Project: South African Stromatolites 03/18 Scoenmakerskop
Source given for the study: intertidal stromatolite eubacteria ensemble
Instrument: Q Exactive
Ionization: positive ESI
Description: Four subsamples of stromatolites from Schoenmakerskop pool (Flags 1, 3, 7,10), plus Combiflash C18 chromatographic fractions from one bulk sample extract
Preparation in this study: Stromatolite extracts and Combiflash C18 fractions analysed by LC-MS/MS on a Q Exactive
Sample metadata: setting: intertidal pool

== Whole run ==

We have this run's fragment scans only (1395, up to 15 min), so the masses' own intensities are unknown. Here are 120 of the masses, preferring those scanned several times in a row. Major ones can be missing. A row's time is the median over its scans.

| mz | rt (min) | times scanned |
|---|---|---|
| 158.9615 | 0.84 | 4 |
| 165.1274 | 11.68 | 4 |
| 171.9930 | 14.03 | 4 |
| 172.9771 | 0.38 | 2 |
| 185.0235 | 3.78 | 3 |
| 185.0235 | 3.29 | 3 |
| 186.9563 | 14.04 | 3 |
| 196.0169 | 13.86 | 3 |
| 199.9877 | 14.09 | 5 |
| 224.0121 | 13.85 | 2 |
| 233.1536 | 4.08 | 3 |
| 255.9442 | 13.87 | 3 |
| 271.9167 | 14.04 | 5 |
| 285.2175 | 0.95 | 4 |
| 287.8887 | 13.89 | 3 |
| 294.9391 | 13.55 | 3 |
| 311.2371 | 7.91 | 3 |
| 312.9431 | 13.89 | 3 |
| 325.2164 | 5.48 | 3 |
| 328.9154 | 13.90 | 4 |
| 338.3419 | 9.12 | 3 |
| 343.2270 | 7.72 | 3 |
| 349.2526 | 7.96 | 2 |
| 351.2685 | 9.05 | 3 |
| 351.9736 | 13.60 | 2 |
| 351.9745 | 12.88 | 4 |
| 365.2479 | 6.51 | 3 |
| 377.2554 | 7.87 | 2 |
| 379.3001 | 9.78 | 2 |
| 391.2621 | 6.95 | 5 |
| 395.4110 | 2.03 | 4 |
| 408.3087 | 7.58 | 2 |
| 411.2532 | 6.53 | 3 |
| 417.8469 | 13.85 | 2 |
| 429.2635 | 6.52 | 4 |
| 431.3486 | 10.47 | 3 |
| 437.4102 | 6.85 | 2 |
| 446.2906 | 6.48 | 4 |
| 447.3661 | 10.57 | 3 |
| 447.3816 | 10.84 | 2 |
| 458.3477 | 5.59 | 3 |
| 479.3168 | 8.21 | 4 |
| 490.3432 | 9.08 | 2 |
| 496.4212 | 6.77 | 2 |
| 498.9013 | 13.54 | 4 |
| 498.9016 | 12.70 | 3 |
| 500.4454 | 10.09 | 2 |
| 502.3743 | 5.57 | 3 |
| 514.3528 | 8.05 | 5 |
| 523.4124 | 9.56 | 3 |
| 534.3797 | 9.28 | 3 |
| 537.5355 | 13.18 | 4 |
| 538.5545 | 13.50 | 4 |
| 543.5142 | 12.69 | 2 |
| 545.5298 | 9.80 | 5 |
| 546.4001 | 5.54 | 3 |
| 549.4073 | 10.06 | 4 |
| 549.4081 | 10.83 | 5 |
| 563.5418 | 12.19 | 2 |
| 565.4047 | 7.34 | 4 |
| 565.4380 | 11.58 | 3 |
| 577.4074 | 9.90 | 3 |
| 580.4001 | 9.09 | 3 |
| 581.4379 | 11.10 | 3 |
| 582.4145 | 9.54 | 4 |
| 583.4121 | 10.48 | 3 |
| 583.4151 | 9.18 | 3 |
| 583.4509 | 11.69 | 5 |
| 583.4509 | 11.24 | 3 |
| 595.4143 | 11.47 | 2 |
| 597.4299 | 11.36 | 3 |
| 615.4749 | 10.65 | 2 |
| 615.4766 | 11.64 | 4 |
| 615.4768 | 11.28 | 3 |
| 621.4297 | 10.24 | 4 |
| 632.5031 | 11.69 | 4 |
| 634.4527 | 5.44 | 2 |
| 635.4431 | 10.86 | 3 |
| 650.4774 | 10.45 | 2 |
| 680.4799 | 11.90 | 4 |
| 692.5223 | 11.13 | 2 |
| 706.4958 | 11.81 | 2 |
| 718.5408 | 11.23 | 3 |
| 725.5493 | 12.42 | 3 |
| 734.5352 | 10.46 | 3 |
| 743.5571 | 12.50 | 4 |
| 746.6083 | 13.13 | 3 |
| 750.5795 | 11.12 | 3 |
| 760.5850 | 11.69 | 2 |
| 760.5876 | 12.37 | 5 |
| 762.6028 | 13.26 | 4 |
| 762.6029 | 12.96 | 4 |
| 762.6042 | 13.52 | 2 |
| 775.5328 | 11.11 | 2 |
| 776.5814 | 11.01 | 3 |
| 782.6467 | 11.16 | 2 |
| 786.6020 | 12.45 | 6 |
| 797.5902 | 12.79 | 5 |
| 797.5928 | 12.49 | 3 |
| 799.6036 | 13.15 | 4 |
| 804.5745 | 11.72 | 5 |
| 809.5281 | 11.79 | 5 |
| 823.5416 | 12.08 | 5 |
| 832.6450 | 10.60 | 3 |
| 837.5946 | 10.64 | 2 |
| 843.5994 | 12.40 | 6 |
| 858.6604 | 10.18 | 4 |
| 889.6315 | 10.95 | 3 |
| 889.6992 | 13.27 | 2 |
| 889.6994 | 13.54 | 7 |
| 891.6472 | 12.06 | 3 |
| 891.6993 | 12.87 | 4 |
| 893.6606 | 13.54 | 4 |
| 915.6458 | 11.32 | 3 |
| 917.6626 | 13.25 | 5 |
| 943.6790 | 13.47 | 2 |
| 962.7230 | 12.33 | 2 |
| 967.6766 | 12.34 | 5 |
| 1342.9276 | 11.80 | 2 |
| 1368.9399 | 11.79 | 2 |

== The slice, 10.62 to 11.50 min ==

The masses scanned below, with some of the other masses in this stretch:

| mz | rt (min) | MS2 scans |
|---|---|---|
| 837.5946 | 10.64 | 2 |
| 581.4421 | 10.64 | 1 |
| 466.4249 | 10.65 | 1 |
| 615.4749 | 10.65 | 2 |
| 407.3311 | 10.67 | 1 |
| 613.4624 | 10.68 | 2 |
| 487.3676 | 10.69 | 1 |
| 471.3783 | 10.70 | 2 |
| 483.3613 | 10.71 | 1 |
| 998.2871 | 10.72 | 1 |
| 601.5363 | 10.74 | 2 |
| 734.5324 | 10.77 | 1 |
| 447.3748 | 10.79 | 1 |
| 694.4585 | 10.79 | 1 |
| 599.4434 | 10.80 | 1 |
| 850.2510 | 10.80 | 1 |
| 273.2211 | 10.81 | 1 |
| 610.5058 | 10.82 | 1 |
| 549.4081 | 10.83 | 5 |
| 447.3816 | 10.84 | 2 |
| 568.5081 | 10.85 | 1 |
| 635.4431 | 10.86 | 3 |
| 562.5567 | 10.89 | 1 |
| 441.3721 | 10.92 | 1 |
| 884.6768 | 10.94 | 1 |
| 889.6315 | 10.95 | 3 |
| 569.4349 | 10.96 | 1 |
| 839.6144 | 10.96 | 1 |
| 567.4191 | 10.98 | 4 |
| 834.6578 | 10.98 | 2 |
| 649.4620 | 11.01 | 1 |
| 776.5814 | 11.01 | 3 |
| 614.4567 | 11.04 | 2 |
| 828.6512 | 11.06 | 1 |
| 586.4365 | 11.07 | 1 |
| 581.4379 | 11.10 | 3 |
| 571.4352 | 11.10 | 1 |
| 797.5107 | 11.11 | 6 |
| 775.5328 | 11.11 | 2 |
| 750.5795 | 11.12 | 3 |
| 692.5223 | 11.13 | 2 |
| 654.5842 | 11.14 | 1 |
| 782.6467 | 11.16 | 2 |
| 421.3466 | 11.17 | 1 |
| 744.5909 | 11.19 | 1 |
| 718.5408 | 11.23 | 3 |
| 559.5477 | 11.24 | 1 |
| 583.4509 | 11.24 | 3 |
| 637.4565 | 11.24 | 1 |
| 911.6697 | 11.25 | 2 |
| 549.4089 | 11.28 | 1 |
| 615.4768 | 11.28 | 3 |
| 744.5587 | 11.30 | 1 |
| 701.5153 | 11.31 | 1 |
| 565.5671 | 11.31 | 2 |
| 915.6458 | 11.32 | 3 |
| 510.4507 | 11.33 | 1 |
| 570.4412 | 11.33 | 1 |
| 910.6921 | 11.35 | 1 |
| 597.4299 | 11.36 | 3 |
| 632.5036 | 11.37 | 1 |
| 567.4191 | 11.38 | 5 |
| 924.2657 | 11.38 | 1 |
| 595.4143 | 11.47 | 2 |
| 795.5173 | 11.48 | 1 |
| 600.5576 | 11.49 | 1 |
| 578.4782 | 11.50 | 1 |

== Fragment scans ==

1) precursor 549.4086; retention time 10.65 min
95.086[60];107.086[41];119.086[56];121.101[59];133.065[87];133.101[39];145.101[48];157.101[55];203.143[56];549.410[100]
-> Ion formula probably C40H53O+. Likely class: Prenol lipids.
Assigned peaks:
- 95.086 C7H11+
- 107.086 C8H11+
- 119.086 C9H11+
- 133.065 C9H9O+
- 145.101 C11H13+
- 157.101 C12H13+
- 203.143 C14H19O+
- 549.410 precursor

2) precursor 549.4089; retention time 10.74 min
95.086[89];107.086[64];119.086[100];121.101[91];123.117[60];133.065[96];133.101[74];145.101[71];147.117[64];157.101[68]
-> Ion formula probably C40H53O+. Likely class: Prenol lipids.
Assigned peaks:
- 95.086 C7H11+
- 107.086 C8H11+
- 119.086 C9H11+
- 123.117 C9H15+
- 133.065 C9H9O+
- 145.101 C11H13+
- 147.117 C11H15+
- 157.101 C12H13+

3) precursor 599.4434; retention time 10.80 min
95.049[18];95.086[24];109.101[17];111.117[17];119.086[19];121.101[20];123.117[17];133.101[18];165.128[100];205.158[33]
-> Formula candidates: C34H64O6P+, score 0.52; C36H59N2O5+, score 0.16. Top candidate: [M+H]+ of C34H63O6P. If C34H64O6P+: assigned ions: 205.158 C14H21O+, 165.128 C11H17O+, 123.117 C9H15+, 119.086 C9H11+, 111.117 C8H15+, 109.101 C8H13+, 95.086 C7H11+, 95.049 C6H7O+.

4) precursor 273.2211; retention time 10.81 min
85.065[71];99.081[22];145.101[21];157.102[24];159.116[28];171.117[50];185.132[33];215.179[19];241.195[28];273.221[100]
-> Ion formula C19H29O+; adduct and structure open.
Assigned peaks:
- 85.065 C5H9O+ loss of C14H20
- 99.081 C6H11O+ loss of C13H18
- 145.101 C11H13+ loss of C8H16O
- 157.102 C12H13+ loss of C7H16O
- 159.116 C12H15+ loss of C7H14O
- 171.117 C13H15+ loss of C6H14O
- 185.132 C14H17+ loss of C5H12O
- 215.179 C16H23+ loss of C3H6O
- 241.195 C18H25+ loss of CH4O
- 273.221 precursor

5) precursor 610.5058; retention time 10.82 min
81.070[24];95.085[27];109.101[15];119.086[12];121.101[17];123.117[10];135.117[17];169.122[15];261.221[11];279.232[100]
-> Ion formula probably C36H68NO6+.
Assigned peaks:
- 81.070 C6H9+
- 95.085 C7H11+
- 109.101 C8H13+
- 119.086 C9H11+
- 123.117 C9H15+
- 135.117 C10H15+
- 169.122 C10H17O2+
- 261.221 C18H29O+
- 279.232 C18H31O2+

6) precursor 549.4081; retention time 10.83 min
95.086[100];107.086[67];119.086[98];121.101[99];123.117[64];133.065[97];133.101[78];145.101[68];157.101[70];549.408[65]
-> Ion formula probably C40H53O+. Likely class: Prenol lipids.
Assigned peaks:
- 95.086 C7H11+
- 107.086 C8H11+
- 119.086 C9H11+
- 123.117 C9H15+
- 133.065 C9H9O+
- 145.101 C11H13+
- 157.101 C12H13+
- 549.408 precursor

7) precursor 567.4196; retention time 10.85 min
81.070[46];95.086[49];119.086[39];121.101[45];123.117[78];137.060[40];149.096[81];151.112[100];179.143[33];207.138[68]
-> Ion formula C40H55O2+; adduct and structure open. Likely class: Prenol lipids.
Assigned peaks:
- 81.070 C6H9+
- 95.086 C7H11+
- 119.086 C9H11+
- 123.117 C9H15+
- 137.060 C8H9O2+
- 149.096 C10H13O+
- 151.112 C10H15O+
- 179.143 C12H19O+
- 207.138 C13H19O2+

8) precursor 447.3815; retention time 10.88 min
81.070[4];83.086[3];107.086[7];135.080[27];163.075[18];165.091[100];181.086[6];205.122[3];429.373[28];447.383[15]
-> Likely formula C29H50O3 ([M+H]+, ion C29H51O3+).
Candidates for C29H50O3 [M+H]+, with the chance of each:
- 45% Tocopherylquinone, CC1=C(C)C(=O)C(CCC(C)(O)CCCC(C)CCCC(C)CCCC(C)C)=C(C)C1=O
- 6% CC1=C(C)C(=O)C2(CCC(C)CCCC(C)CCCC(C)CCCC(C)C)OC2(C)C1=O
- 6% CC1=C(C)C2=C(CCC(C)(CCCC(C)CCCC(C)CCCC(C)C)O2)C(C)(O)C1=O
- 5% Cc1c(O)c(C)c2c(c1CO)OC(C)(CCCC(C)CCCC(C)CCCC(C)C)CC2
- 4% CC1=C(C)C(C)(O)C(=O)C2=C1OC(C)(CCCC(C)CCCC(C)CCCC(C)C)CC2
- 34% something else
Assigned peaks:
- 107.086 C8H11+
- 135.080 C9H11O+
- 163.075 C10H11O2+
- 165.091 C10H13O2+
- 181.086 C10H13O3+
- 429.373 C29H49O2+ loss of H2O
- 447.383 precursor

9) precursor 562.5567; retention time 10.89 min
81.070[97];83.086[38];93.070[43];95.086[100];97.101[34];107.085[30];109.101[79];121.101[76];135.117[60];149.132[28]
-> Ion formula probably C37H72NO2+.
Assigned peaks:
- 81.070 C6H9+
- 83.086 C6H11+
- 93.070 C7H9+
- 95.086 C7H11+
- 97.101 C7H13+
- 107.085 C8H11+
- 109.101 C8H13+
- 135.117 C10H15+
- 149.132 C11H17+

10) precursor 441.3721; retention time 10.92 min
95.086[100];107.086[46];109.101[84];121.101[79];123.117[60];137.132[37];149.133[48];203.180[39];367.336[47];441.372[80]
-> Ion formula C30H49O2+; adduct and structure open. Likely class: Prenol lipids.
Assigned peaks:
- 95.086 C7H11+
- 107.086 C8H11+
- 109.101 C8H13+
- 123.117 C9H15+
- 137.132 C10H17+
- 149.133 C11H17+
- 203.180 C15H23+
- 367.336 C27H43+ loss of C3H6O2
- 441.372 precursor

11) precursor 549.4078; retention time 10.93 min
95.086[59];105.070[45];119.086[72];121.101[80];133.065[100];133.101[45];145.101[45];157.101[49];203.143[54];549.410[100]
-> Ion formula probably C40H53O+. Likely class: Prenol lipids.
Assigned peaks:
- 95.086 C7H11+
- 105.070 C8H9+
- 119.086 C9H11+
- 133.065 C9H9O+
- 145.101 C11H13+
- 157.101 C12H13+
- 203.143 C14H19O+
- 549.410 precursor

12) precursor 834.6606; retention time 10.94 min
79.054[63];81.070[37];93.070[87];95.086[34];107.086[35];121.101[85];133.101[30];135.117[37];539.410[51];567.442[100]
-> Lipid: TG 50:9 (C53H84O6, [M+NH4]+). Sum composition; the individual chains are not resolved.
Assigned peaks:
- 79.054 C6H7+
- 81.070 C6H9+
- 93.070 C7H9+
- 95.086 C7H11+
- 107.086 C8H11+
- 135.117 C10H15+
- 539.410 C35H55O4+
- 567.442 C37H59O4+

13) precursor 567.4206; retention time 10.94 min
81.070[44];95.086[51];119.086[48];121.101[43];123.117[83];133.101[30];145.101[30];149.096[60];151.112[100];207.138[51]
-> Likely formula C40H54O2 ([M+H]+, ion C40H55O2+).
Assigned peaks:
- 81.070 C6H9+
- 95.086 C7H11+
- 119.086 C9H11+
- 123.117 C9H15+
- 145.101 C11H13+
- 149.096 C10H13O+
- 151.112 C10H15O+
- 207.138 C13H19O2+

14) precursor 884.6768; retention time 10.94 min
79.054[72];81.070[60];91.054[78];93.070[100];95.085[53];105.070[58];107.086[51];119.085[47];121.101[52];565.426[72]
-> Ion formula C57H90NO6+; adduct and structure open. Likely class: Glycerolipids.
Assigned peaks:
- 79.054 C6H7+
- 81.070 C6H9+
- 91.054 C7H7+
- 93.070 C7H9+
- 95.085 C7H11+
- 105.070 C8H9+
- 107.086 C8H11+
- 119.085 C9H11+
- 565.426 C37H57O4+

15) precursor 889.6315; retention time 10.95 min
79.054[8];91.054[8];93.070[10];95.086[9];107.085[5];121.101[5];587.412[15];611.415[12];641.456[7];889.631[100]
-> Ion formula probably C57H86NaO6+.
Assigned peaks:
- 79.054 C6H7+
- 91.054 C7H7+
- 93.070 C7H9+
- 95.086 C7H11+
- 107.085 C8H11+
- 587.412 C39H55O4+
- 889.631 precursor

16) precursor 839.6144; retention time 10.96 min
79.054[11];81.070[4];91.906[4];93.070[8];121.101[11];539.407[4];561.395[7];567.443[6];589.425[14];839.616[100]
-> Comes out with scan 12, and together they fit one molecule, C53H84O6, as [M+NH4]+ there and [M+Na]+ here. Without that clue: By mass alone: 93.070 C7H9+, 81.070 C6H9+, 79.054 C6H7+.

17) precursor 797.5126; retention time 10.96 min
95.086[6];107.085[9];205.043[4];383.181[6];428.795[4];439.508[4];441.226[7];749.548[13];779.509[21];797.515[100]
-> By mass alone: 107.085 C8H11+, 95.086 C7H11+.

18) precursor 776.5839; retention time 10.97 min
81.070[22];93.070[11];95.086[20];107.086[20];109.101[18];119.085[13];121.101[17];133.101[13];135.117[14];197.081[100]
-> By mass alone: 135.117 C10H15+, 119.085 C9H11+, 109.101 C8H13+, 107.086 C8H11+, 95.086 C7H11+, 93.070 C7H9+, 81.070 C6H9+.

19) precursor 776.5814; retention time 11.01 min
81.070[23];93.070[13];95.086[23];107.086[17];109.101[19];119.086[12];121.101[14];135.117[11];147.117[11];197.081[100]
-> By mass alone: 147.117 C11H15+, 135.117 C10H15+, 119.086 C9H11+, 109.101 C8H13+, 107.086 C8H11+, 95.086 C7H11+, 93.070 C7H9+, 81.070 C6H9+.

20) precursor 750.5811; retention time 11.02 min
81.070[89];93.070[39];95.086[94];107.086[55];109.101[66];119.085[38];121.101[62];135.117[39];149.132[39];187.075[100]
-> Likely formula C51H72O3 ([M+NH4]+, ion C51H76NO3+). Likely class: Prenol lipids.
Assigned peaks:
- 81.070 C6H9+
- 93.070 C7H9+
- 95.086 C7H11+
- 107.086 C8H11+
- 109.101 C8H13+
- 119.085 C9H11+
- 135.117 C10H15+
- 149.132 C11H17+
- 187.075 C12H11O2+

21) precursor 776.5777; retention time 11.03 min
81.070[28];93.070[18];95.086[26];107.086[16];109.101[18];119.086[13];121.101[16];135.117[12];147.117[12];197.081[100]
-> By mass alone: 147.117 C11H15+, 135.117 C10H15+, 119.086 C9H11+, 109.101 C8H13+, 107.086 C8H11+, 95.086 C7H11+, 93.070 C7H9+, 81.070 C6H9+.

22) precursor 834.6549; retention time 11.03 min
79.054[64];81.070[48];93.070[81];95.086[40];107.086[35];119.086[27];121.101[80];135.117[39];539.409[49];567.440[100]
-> By mass alone: 135.117 C10H15+, 119.086 C9H11+, 107.086 C8H11+, 95.086 C7H11+, 93.070 C7H9+, 81.070 C6H9+, 79.054 C6H7+.

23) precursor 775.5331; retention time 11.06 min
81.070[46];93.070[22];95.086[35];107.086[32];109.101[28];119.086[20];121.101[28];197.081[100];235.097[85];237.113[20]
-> By mass alone: 119.086 C9H11+, 109.101 C8H13+, 107.086 C8H11+, 95.086 C7H11+, 93.070 C7H9+, 81.070 C6H9+.

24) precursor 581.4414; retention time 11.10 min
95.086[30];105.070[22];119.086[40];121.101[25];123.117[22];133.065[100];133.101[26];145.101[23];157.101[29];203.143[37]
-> Formula only (level 4): C34H60O7, [M+H]+.
Assigned peaks:
- 95.086 C7H11+
- 105.070 C8H9+
- 119.086 C9H11+
- 123.117 C9H15+
- 133.065 C9H9O+
- 145.101 C11H13+
- 157.101 C12H13+
- 203.143 C14H19O+

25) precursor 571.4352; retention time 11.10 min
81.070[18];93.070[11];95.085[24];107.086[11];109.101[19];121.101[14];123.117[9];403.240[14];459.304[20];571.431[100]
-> By mass alone: 123.117 C9H15+, 109.101 C8H13+, 107.086 C8H11+, 95.085 C7H11+, 93.070 C7H9+, 81.070 C6H9+.

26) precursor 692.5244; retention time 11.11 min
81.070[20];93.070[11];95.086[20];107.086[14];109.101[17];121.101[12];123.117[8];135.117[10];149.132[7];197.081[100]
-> By mass alone: 149.132 C11H17+, 135.117 C10H15+, 123.117 C9H15+, 109.101 C8H13+, 107.086 C8H11+, 95.086 C7H11+, 93.070 C7H9+, 81.070 C6H9+. Formula candidates: C44H70NO5+, score 0.48; C37H75NO8P+, score 0.40.

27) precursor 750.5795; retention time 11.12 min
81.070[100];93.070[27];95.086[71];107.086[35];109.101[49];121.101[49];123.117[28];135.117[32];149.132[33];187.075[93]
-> Likely formula C51H72O3 ([M+NH4]+, ion C51H76NO3+). Likely class: Prenol lipids.
Assigned peaks:
- 81.070 C6H9+
- 93.070 C7H9+
- 95.086 C7H11+
- 107.086 C8H11+
- 109.101 C8H13+
- 123.117 C9H15+
- 135.117 C10H15+
- 149.132 C11H17+
- 187.075 C12H11O2+

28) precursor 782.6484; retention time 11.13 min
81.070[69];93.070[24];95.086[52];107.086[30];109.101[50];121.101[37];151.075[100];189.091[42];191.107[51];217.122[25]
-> Ion formula probably C53H84NO3+.
Candidates for C53H80O3 [M+NH4]+, with the chance of each:
- 10% CC(C)=CCCC(C)=CCCC(C)=CCCC(C)=CCCC(C)=CCCC(C)=CCCC(C)=CCCC(C)=CC(O)CC(C)=CCC1=CC(=O)C(C)=C(C)C1=O
- 90% something else
Assigned peaks:
- 81.070 C6H9+
- 93.070 C7H9+
- 95.086 C7H11+
- 107.086 C8H11+
- 109.101 C8H13+
- 151.075 C9H11O2+
- 189.091 C12H13O2+
- 191.107 C12H15O2+
- 217.122 C14H17O2+

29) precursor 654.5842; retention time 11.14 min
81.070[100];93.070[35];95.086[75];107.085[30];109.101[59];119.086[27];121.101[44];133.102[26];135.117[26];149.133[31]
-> Ion formula probably C43H76NO3+.
Assigned peaks:
- 81.070 C6H9+
- 93.070 C7H9+
- 95.086 C7H11+
- 107.085 C8H11+
- 109.101 C8H13+
- 119.086 C9H11+
- 135.117 C10H15+
- 149.133 C11H17+

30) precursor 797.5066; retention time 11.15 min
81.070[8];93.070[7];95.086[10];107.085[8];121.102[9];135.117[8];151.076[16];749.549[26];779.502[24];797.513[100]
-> By mass alone: 151.076 C9H11O2+, 135.117 C10H15+, 107.085 C8H11+, 95.086 C7H11+, 93.070 C7H9+, 81.070 C6H9+.

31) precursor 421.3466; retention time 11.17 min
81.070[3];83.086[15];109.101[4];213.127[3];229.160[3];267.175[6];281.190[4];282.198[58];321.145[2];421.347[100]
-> Ion formula probably C30H45O+.
Assigned peaks:
- 81.070 C6H9+
- 83.086 C6H11+
- 109.101 C8H13+
- 213.127 C15H17O+
- 229.160 C16H21O+ loss of C14H24
- 267.175 C19H23O+ loss of C11H22
- 281.190 C20H25O+ loss of C10H20
- 282.198 C20H26O+•
- 421.347 precursor

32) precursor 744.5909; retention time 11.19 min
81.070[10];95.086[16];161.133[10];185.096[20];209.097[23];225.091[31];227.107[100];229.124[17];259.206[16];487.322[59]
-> By mass alone: 161.133 C12H17+, 95.086 C7H11+, 81.070 C6H9+.

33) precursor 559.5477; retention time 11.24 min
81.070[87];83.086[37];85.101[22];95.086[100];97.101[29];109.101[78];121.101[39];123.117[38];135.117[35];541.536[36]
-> Mass differences fit H2O to 541.536. By mass alone: 135.117 C10H15+, 123.117 C9H15+, 109.101 C8H13+, 97.101 C7H13+, 95.086 C7H11+, 85.101 C6H13+, 83.086 C6H11+, 81.070 C6H9+.

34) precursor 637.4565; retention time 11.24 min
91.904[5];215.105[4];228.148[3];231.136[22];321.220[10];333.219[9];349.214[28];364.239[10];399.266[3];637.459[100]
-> Unassigned.

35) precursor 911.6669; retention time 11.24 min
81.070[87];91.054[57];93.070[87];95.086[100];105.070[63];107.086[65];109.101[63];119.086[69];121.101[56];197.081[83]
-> By mass alone: 119.086 C9H11+, 109.101 C8H13+, 107.086 C8H11+, 105.070 C8H9+, 95.086 C7H11+, 93.070 C7H9+, 91.054 C7H7+, 81.070 C6H9+.

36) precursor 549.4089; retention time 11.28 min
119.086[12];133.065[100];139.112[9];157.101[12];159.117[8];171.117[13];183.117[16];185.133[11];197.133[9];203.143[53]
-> Level 3: related to the [M+H]+ ion of Canthaxanthin (Euglenanone), CC(C=CC=C(C)C=CC1=C(C)C(=O)CCC1(C)C)=CC=CC=C(C)C=CC=C(C)C=CC1=C(C)C(=O)CCC1(C)C, with -O (-15.9949 Da). So [M+H]+ of C40H52O. Suggests one oxygen fewer (a deoxy form). The link is tentative.
Assigned peaks:
- 119.086 C9H11+
- 133.065 C9H9O+
- 139.112 C9H15O+
- 157.101 C12H13+
- 159.117 C12H15+
- 171.117 C13H15+
- 183.117 C14H15+
- 185.133 C14H17+
- 197.133 C15H17+
- 203.143 C14H19O+

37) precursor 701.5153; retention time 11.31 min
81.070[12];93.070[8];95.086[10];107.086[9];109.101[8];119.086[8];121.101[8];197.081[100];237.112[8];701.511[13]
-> Formula candidates: C46H69O5+, score 0.81. Top candidate: [M+H]+ of C46H68O5. If C46H69O5+: assigned ions: 237.112 C13H17O4+, 197.081 C10H13O4+, 119.086 C9H11+, 109.101 C8H13+, 107.086 C8H11+, 95.086 C7H11+, 93.070 C7H9+, 81.070 C6H9+.

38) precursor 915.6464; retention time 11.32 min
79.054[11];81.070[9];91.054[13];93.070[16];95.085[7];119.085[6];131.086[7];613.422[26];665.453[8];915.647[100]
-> Ion formula probably C59H88NaO6+.
Assigned peaks:
- 79.054 C6H7+
- 81.070 C6H9+
- 91.054 C7H7+
- 93.070 C7H9+
- 95.085 C7H11+
- 119.085 C9H11+
- 131.086 C10H11+
- 613.422 C39H58NaO4+
- 665.453 C43H62NaO4+
- 915.647 precursor

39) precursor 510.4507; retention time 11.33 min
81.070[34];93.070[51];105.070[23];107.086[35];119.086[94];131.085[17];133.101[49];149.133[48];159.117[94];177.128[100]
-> Formula candidates: C31H60NO4+, score 0.58. If C31H60NO4+: fragment formulas: 177.128 C12H17O+, 159.117 C12H15+, 149.133 C11H17+, 131.085 C10H11+, 119.086 C9H11+, 107.086 C8H11+, 105.070 C8H9+, 93.070 C7H9+, 81.070 C6H9+.

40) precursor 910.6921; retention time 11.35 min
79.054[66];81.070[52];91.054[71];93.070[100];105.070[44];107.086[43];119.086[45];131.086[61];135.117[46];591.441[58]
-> Likely formula C59H88O6 ([M+NH4]+, ion C59H92NO6+). Likely class: Glycerolipids.
Assigned peaks:
- 79.054 C6H7+
- 81.070 C6H9+
- 91.054 C7H7+
- 93.070 C7H9+
- 105.070 C8H9+
- 107.086 C8H11+
- 119.086 C9H11+
- 131.086 C10H11+
- 135.117 C10H15+
- 591.441 C39H59O4+

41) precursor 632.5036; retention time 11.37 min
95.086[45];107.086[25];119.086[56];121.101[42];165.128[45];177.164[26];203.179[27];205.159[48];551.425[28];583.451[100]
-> Likely formula C42H62O3 ([M+NH4]+, ion C42H66NO3+). Likely class: Prenol lipids.
Assigned peaks:
- 95.086 C7H11+
- 107.086 C8H11+
- 119.086 C9H11+
- 165.128 C11H17O+
- 177.164 C13H21+
- 203.179 C15H23+
- 205.159 C14H21O+
- 551.425 C40H55O+
- 583.451 C41H59O2+

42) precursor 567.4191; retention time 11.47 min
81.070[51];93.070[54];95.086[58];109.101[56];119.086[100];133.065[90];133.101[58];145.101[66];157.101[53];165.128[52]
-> Ion formula C40H55O2+; adduct and structure open. Likely class: Prenol lipids.
Assigned peaks:
- 81.070 C6H9+
- 93.070 C7H9+
- 95.086 C7H11+
- 109.101 C8H13+
- 119.086 C9H11+
- 133.065 C9H9O+
- 145.101 C11H13+
- 157.101 C12H13+
- 165.128 C11H17O+

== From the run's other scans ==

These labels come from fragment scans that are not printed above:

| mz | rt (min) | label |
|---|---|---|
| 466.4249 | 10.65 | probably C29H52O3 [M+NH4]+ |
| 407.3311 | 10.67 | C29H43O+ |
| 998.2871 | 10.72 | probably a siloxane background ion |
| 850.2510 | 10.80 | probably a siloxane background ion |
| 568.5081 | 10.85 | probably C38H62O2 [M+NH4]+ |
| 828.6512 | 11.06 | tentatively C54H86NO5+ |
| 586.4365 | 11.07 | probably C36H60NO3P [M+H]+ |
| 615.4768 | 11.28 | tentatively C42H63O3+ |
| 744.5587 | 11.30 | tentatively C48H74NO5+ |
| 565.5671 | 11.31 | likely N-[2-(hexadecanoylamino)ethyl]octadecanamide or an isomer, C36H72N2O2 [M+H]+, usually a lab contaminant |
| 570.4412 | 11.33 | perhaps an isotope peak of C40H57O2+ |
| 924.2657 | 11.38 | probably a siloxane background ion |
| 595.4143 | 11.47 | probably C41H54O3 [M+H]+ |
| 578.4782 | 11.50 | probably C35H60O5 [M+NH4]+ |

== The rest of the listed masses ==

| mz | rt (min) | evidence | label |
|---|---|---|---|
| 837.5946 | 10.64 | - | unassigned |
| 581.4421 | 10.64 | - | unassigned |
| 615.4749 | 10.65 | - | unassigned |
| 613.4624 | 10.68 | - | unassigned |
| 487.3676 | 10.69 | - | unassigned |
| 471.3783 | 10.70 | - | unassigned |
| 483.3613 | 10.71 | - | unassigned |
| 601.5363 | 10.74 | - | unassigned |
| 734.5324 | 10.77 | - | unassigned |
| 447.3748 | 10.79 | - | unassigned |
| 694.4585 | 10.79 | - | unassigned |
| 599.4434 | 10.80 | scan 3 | unassigned |
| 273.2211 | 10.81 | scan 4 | C19H29O+ |
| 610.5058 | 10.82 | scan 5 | tentatively C36H68NO6+ |
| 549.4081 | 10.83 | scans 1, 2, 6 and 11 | tentatively C40H53O+ |
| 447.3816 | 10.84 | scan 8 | probably C29H50O3 [M+H]+ |
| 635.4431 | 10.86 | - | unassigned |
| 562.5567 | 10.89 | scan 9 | tentatively C37H72NO2+ |
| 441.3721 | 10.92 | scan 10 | C30H49O2+ |
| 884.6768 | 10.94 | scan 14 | C57H90NO6+ |
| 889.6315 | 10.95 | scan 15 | tentatively C57H86NaO6+ |
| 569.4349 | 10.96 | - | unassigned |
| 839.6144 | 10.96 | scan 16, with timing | probably [M+Na]+ of the molecule that gives 834.6578 (TG 50:9) |
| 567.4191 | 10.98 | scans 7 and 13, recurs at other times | probably C40H54O2 [M+H]+ (perhaps background, or a peak's tail) |
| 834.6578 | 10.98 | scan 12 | TG 50:9, C53H84O6 [M+NH4]+ |
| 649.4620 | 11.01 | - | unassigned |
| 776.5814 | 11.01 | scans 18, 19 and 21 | unassigned |
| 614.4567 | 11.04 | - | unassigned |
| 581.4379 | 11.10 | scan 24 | probably C34H60O7 [M+H]+ |
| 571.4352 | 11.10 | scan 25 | unassigned |
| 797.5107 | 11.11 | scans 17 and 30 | unassigned |
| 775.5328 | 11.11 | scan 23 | unassigned |
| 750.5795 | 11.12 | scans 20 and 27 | probably C51H72O3 [M+NH4]+ |
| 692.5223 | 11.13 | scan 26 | unassigned |
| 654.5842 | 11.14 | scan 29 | tentatively C43H76NO3+ |
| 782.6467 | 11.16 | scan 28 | tentatively C53H84NO3+ |
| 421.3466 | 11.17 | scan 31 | tentatively C30H45O+ |
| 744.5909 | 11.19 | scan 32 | unassigned |
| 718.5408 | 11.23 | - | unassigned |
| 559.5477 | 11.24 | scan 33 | unassigned |
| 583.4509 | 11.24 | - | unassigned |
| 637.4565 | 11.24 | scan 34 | unassigned |
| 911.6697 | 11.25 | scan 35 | unassigned |
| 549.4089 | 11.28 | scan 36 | probably C40H52O [M+H]+ |
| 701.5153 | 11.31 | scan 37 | unassigned |
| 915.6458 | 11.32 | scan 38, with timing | probably [M+Na]+ of the molecule that gives 910.6921 (C59H88O6) |
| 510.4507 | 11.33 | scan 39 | unassigned |
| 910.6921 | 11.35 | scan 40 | probably C59H88O6 [M+NH4]+ |
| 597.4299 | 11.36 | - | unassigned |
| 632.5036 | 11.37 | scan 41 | probably C42H62O3 [M+NH4]+ |
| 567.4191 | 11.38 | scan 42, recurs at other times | C40H55O2+ (perhaps background, or a peak's tail) |
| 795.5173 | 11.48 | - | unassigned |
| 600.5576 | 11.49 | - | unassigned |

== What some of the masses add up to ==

- At 10.98 min, 2 masses probably come from one molecule, TG 50:9 (C53H84O6): 834.6578 [M+NH4]+ and 839.6144 [M+Na]+.
- At 11.35 min, 2 masses probably come from one molecule, C59H88O6: 910.6921 [M+NH4]+ and 915.6458 [M+Na]+.